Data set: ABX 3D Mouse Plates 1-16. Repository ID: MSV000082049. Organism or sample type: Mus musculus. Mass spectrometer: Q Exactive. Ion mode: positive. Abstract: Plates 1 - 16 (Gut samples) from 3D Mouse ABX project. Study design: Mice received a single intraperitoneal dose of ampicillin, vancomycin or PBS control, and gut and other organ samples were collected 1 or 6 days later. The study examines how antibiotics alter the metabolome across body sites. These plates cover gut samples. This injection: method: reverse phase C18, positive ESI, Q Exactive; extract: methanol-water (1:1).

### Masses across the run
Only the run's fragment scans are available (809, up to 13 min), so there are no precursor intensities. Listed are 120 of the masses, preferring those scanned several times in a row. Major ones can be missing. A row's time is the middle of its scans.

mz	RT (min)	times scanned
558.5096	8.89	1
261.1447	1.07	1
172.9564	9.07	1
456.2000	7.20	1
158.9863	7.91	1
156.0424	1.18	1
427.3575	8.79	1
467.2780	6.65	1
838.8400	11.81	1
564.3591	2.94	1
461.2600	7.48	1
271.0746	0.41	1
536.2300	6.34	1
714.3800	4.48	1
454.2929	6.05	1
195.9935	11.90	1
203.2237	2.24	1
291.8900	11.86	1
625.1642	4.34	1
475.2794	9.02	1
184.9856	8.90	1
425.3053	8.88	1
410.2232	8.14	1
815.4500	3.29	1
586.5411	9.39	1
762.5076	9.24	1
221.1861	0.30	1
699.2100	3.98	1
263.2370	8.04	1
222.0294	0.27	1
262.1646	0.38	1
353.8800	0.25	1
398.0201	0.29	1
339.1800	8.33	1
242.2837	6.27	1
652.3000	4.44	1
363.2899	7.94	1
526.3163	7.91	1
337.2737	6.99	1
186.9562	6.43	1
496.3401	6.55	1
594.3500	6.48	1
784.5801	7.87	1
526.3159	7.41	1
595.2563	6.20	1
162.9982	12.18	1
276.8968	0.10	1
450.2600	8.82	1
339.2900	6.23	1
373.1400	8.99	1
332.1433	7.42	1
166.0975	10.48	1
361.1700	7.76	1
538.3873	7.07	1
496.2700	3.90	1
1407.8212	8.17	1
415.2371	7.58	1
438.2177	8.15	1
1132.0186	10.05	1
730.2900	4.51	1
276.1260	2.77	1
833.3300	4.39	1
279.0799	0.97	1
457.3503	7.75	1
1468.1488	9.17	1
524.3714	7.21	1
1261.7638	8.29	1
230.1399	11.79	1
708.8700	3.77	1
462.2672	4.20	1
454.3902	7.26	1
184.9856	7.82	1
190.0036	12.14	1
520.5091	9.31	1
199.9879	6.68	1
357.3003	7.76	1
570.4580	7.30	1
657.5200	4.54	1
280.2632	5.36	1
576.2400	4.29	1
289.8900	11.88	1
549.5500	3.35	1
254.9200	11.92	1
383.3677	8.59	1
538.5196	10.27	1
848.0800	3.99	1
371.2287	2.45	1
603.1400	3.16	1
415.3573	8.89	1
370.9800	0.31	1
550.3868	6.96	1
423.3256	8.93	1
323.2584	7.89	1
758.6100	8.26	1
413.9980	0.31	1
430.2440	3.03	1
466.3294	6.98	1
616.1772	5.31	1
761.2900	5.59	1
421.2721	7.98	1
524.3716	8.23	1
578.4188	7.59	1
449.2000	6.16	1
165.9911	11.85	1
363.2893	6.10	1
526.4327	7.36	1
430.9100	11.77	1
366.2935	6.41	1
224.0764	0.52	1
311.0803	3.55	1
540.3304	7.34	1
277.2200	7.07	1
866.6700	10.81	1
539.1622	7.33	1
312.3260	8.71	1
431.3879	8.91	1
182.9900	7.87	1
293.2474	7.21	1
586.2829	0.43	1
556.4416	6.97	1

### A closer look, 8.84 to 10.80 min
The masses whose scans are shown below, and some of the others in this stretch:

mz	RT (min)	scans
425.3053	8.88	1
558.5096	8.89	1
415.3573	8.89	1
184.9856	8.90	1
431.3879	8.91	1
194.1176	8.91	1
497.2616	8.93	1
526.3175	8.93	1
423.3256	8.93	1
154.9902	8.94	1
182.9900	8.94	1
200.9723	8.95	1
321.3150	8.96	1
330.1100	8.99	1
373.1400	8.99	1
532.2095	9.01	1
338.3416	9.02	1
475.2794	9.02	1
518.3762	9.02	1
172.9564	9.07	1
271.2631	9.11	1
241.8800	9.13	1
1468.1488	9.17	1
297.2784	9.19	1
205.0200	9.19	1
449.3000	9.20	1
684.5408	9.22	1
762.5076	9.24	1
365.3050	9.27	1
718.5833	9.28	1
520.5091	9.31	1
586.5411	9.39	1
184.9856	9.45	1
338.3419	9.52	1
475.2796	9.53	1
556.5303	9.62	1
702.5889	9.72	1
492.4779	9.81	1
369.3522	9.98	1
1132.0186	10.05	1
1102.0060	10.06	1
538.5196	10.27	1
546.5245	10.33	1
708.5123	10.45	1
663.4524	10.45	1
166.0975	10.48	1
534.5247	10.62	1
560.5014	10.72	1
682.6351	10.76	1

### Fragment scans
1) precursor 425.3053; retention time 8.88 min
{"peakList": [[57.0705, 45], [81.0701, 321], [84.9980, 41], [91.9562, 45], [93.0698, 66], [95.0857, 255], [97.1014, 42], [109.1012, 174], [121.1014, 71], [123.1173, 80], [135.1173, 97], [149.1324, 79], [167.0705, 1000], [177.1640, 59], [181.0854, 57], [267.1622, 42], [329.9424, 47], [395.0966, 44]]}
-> Ion C28H41O3+, likely [M+H]+ of C28H40O3; structure open. (p = 0.71).
Fragment ions:
- 181.0854 = C10H13O3+
- 177.1640 = C13H21+
- 167.0705 = C9H11O3+
- 149.1324 = C11H17+
- 135.1173 = C10H15+
- 123.1173 = C9H15+
- 121.1014 = C9H13+
- 109.1012 = C8H13+
- 97.1014 = C7H13+
- 95.0857 = C7H11+
- 93.0698 = C7H9+
- 81.0701 = C6H9+
- 57.0705 = C4H9+

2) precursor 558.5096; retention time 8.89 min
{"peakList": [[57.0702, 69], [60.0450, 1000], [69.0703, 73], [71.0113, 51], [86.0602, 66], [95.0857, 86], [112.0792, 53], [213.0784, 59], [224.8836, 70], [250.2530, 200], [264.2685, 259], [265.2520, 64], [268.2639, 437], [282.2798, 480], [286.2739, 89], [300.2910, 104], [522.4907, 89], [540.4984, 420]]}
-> Ion C33H68NO5+, likely [M+H]+ of C33H67NO5; structure open. (p = 0.95).
Fragment ions:
- 540.4984 = C33H66NO4+ loss of H2O
- 522.4907 = C33H64NO3+ loss of 2 H2O
- 300.2910 = C18H38NO2+
- 286.2739 = C17H36NO2+
- 282.2798 = C18H36NO+
- 268.2639 = C17H34NO+
- 265.2520 = C18H33O+
- 264.2685 = C18H34N+
- 250.2530 = C17H32N+
- 95.0857 = C7H11+
- 86.0602 = C4H8NO+
- 69.0703 = C5H9+
- 60.0450 = C2H6NO+
- 57.0702 = C4H9+

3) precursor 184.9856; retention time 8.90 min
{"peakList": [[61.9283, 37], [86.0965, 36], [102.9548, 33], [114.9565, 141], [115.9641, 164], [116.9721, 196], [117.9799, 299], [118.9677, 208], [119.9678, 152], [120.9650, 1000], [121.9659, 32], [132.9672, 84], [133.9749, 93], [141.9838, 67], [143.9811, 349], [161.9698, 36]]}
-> Reads as inorganic or metal-containing ion. (p = 0.80)

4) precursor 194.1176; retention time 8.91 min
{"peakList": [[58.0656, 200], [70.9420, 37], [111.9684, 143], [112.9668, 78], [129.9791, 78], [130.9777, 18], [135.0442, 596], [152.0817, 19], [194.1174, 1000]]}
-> Ion C11H16NO2+, likely [M]+ of C11H16NO2; structure open. (p = 0.72).
Chance of each structure for C11H16NO2 [M]+:
- (4-carboxyphenyl)methyl-trimethylazanium, C[N+](C)(C)Cc1ccc(C(=O)O)cc1, p=0.50
- not listed, p=0.50
Fragment ions:
- 194.1174 = C11H16NO2+ (precursor)
- 135.0442 = C8H7O2+ loss of C3H9N
- 58.0656 = C3H8N+ loss of C8H8O2

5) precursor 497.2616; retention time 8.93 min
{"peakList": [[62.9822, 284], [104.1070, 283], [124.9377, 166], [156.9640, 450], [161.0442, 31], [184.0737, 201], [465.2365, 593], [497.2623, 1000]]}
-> Losses from the precursor: CH4O to 465.2365. Fragments with one fitting formula: 104.1070 C5H14NO+. Possible markers: 104.1070 (choline).

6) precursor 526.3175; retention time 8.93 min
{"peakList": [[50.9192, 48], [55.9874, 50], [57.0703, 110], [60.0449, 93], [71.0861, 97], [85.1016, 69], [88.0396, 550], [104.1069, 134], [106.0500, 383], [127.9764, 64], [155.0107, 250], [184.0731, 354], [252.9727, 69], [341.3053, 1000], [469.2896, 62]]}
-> Fragments with one fitting formula: 106.0500 C3H8NO3+, 104.1069 C5H14NO+, 88.0396 C3H6NO2+, 85.1016 C6H13+, 71.0861 C5H11+, 60.0449 C2H6NO+, 57.0703 C4H9+. Ranked ion formulas (unconfirmed): C26H49NNaO6S+, score 0.25.

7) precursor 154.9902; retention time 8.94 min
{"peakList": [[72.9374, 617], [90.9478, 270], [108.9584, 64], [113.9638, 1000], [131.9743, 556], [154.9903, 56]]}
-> Reads as inorganic or metal-containing ion. (p = 0.80)

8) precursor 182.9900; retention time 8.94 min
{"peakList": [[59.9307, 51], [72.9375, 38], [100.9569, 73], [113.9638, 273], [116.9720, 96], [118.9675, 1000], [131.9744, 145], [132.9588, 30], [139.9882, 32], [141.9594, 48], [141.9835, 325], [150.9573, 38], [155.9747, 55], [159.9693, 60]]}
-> Reads as inorganic or metal-containing ion. (p = 0.80)

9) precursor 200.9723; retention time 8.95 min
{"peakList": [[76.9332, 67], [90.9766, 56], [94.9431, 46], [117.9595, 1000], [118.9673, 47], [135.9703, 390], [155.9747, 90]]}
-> Reads as inorganic or metal-containing ion. (p = 0.80)

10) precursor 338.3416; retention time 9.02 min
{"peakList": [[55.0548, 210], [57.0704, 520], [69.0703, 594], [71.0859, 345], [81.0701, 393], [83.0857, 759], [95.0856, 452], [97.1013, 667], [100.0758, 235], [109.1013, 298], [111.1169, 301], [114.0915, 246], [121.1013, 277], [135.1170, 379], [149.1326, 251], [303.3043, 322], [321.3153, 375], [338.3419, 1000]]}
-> Ion C22H44NO+, likely [M+H]+ of C22H43NO; structure open. (p = 0.96). Likely class: Fatty Acyls.
Fragment ions:
- 338.3419 = C22H44NO+ (precursor)
- 321.3153 = C22H41O+ loss of NH3
- 303.3043 = C22H39+ loss of H2O + NH3
- 149.1326 = C11H17+
- 135.1170 = C10H15+
- 121.1013 = C9H13+
- 114.0915 = C6H12NO+
- 111.1169 = C8H15+
- 109.1013 = C8H13+
- 100.0758 = C5H10NO+
- 97.1013 = C7H13+
- 95.0856 = C7H11+
- 83.0857 = C6H11+
- 81.0701 = C6H9+
- 71.0859 = C5H11+
- 69.0703 = C5H9+
- 57.0704 = C4H9+
- 55.0548 = C4H7+

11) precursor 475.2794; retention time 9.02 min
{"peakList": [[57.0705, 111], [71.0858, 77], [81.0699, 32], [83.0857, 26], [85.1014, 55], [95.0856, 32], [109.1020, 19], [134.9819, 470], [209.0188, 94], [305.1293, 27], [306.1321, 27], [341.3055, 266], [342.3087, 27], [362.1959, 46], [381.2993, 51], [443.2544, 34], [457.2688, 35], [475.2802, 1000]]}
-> Tentatively CCCCCCCCCCCCCCCCCC(=O)OCC(O)COP(=O)(O)OC or a related isomer (C22H45O7P, [M+Na]+). (p = 0.57).
Fragment ions:
- 475.2802 = C22H45NaO7P+ (precursor)
- 457.2688 = C22H43NaO6P+ loss of H2O
- 443.2544 = C21H41NaO6P+ loss of CH4O
- 381.2993 = C21H42NaO4+ loss of CH3O3P
- 341.3055 = C21H41O3+ loss of CH4NaO4P
- 209.0188 = C4H11NaO6P+
- 134.9819 = CH5NaO4P+
- 109.1020 = C8H13+
- 95.0856 = C7H11+
- 85.1014 = C6H13+
- 83.0857 = C6H11+
- 81.0699 = C6H9+
- 71.0858 = C5H11+
- 57.0705 = C4H9+

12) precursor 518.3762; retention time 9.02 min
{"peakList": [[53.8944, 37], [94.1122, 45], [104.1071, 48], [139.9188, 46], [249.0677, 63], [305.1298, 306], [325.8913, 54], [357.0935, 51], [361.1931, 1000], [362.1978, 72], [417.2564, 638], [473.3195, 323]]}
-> Losses from the precursor: C2H7N to 473.3195. Ranked ion formulas (unconfirmed): C31H53NO3P+, score 0.22.

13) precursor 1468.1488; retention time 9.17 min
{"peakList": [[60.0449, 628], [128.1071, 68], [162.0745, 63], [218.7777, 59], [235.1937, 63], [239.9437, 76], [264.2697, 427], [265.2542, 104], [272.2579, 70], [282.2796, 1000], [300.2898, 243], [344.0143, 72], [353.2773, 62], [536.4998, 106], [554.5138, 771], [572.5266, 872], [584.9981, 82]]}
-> Lipid HexCer 34:0;O4 (C40H79NO10, [2M+H]+); chains and positions are not fixed. This ion alone may not settle the call. (p = 0.92).
Fragment ions:
- 300.2898 = C18H38NO2+
- 282.2796 = C18H36NO+
- 272.2579 = C16H34NO2+
- 264.2697 = C18H34N+
- 128.1071 = C7H14NO+
- 60.0449 = C2H6NO+

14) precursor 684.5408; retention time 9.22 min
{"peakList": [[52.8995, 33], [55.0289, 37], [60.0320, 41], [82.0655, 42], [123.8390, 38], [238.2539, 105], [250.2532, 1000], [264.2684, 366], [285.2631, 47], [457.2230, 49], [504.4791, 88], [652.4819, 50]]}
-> hexosylceramide; HexCer 33:2;O2; C39H73NO8; [M+H]+.
Fragment ions:
- 504.4791 = C33H62NO2+ loss of C6H12O6
- 264.2684 = C18H34N+
- 250.2532 = C17H32N+
- 238.2539 = C16H32N+
- 82.0655 = C5H8N+

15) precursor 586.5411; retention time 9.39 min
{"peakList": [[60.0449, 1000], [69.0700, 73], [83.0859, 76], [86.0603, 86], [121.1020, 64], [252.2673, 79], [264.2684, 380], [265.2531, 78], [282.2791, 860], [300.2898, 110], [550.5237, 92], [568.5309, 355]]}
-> Ion C35H72NO5+, likely [M+H]+ of C35H71NO5; structure open. (p = 0.97).
Fragment ions:
- 568.5309 = C35H70NO4+ loss of H2O
- 300.2898 = C18H38NO2+
- 282.2791 = C18H36NO+
- 265.2531 = C18H33O+
- 264.2684 = C18H34N+
- 121.1020 = C9H13+
- 86.0603 = C4H8NO+
- 83.0859 = C6H11+
- 69.0700 = C5H9+
- 60.0449 = C2H6NO+

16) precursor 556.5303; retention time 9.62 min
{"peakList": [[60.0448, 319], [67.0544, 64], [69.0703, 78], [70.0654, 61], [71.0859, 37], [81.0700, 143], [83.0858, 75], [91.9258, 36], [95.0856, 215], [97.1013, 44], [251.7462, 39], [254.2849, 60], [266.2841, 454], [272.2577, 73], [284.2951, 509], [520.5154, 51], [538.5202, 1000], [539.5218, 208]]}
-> Ion C34H70NO4+, likely [M+H]+ of C34H69NO4; structure open. (p = 0.97).
Fragment ions:
- 538.5202 = C34H68NO3+ loss of H2O
- 284.2951 = C18H38NO+
- 266.2841 = C18H36N+
- 254.2849 = C17H36N+
- 97.1013 = C7H13+
- 95.0856 = C7H11+
- 83.0858 = C6H11+
- 81.0700 = C6H9+
- 70.0654 = C4H8N+
- 69.0703 = C5H9+
- 67.0544 = C5H7+
- 60.0448 = C2H6NO+

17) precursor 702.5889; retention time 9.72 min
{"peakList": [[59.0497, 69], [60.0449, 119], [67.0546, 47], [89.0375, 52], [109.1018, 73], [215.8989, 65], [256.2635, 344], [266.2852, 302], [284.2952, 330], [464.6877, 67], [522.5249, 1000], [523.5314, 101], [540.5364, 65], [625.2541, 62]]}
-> Level 4: C40H79NO8 | [M+H]+.
Fragment ions:
- 540.5364 = C34H70NO3+ loss of C6H10O5
- 522.5249 = C34H68NO2+ loss of C6H12O6
- 284.2952 = C18H38NO+
- 266.2852 = C18H36N+
- 256.2635 = C16H34NO+
- 109.1018 = C8H13+
- 67.0546 = C5H7+
- 60.0449 = C2H6NO+
- 59.0497 = C3H7O+

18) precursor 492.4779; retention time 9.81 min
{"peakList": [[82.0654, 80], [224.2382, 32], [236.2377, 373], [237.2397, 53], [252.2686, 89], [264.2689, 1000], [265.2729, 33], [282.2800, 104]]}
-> [M+H-H2O]+ of Cer 32:1;O2, C32H63NO3 (rule-based lipid annotation).
Fragment ions:
- 282.2800 = C18H36NO+
- 264.2689 = C18H34N+
- 252.2686 = C17H34N+
- 236.2377 = C16H30N+
- 82.0654 = C5H8N+

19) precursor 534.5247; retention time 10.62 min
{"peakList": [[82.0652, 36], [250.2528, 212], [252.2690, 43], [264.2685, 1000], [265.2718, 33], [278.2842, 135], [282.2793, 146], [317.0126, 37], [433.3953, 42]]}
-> ceramide; Cer 18:1;O2/17:0; C35H69NO3; [M+H-H2O]+. Double-bond positions are not determined.
Fragment ions:
- 282.2793 = C18H36NO+
- 278.2842 = C19H36N+
- 264.2685 = C18H34N+
- 252.2690 = C17H34N+
- 250.2528 = C17H32N+

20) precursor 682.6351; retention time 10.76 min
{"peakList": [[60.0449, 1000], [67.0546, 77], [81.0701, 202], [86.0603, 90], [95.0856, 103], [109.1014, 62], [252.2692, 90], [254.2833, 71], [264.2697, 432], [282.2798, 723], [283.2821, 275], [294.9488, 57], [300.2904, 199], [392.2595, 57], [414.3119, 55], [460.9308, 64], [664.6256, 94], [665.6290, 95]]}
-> Ion C42H84NO5+, likely [M+H]+ of C42H83NO5; structure open. (p = 0.94).
Fragment ions:
- 664.6256 = C42H82NO4+ loss of H2O
- 300.2904 = C18H38NO2+
- 282.2798 = C18H36NO+
- 264.2697 = C18H34N+
- 252.2692 = C17H34N+
- 109.1014 = C8H13+
- 95.0856 = C7H11+
- 86.0603 = C4H8NO+
- 81.0701 = C6H9+
- 67.0546 = C5H7+
- 60.0449 = C2H6NO+

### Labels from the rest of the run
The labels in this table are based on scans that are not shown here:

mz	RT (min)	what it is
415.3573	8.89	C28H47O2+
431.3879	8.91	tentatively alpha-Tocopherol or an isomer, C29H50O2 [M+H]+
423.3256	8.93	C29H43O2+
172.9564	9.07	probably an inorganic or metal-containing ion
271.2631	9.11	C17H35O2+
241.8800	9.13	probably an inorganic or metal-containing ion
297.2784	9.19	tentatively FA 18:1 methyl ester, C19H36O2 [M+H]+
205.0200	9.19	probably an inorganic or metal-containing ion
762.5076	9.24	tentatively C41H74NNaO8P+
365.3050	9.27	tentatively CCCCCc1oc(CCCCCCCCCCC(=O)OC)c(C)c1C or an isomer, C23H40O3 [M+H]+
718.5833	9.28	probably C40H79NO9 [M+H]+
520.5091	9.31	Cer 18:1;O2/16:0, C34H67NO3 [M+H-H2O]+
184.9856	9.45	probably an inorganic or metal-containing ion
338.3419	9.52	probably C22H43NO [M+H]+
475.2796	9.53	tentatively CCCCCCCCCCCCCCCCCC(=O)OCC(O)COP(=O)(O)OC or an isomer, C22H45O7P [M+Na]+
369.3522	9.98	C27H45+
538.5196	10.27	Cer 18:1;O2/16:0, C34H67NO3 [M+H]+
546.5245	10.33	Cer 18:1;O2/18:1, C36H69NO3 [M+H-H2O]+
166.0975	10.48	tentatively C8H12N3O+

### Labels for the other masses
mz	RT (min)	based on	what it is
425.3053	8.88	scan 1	probably C28H40O3 [M+H]+
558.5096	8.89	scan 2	probably C33H67NO5 [M+H]+
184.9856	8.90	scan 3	probably an inorganic or metal-containing ion
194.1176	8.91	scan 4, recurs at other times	probably C11H16NO2 [M]+ (perhaps background, or a peak's tail)
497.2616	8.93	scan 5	unassigned
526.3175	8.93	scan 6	unassigned
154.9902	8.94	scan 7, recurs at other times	probably an inorganic or metal-containing ion (perhaps background, or a peak's tail)
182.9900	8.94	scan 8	probably an inorganic or metal-containing ion
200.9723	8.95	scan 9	probably an inorganic or metal-containing ion
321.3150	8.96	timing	probably [M+H-NH3]+ of the molecule that gives 338.3416 (C22H43NO)
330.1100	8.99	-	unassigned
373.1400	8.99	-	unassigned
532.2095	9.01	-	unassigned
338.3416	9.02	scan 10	probably C22H43NO [M+H]+
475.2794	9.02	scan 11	tentatively CCCCCCCCCCCCCCCCCC(=O)OCC(O)COP(=O)(O)OC or an isomer, C22H45O7P [M+Na]+
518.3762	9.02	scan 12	unassigned
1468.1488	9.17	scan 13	likely HexCer 34:0;O4, C40H79NO10 [2M+H]+
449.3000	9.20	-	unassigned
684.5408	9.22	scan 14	HexCer 33:2;O2, C39H73NO8 [M+H]+
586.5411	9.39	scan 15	probably C35H71NO5 [M+H]+
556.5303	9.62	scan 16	probably C34H69NO4 [M+H]+
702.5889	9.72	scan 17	probably C40H79NO8 [M+H]+
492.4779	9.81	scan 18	Cer 32:1;O2, C32H63NO3 [M+H-H2O]+
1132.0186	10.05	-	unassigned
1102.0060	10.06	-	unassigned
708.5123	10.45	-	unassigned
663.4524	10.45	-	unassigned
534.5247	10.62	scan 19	Cer 18:1;O2/17:0, C35H69NO3 [M+H-H2O]+
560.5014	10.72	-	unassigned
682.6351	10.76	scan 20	probably C42H83NO5 [M+H]+

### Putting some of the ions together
- At 9.02 min, 2 masses probably come from one molecule, C22H43NO: 338.3416 [M+H]+ and 321.3150 [M+H-NH3]+.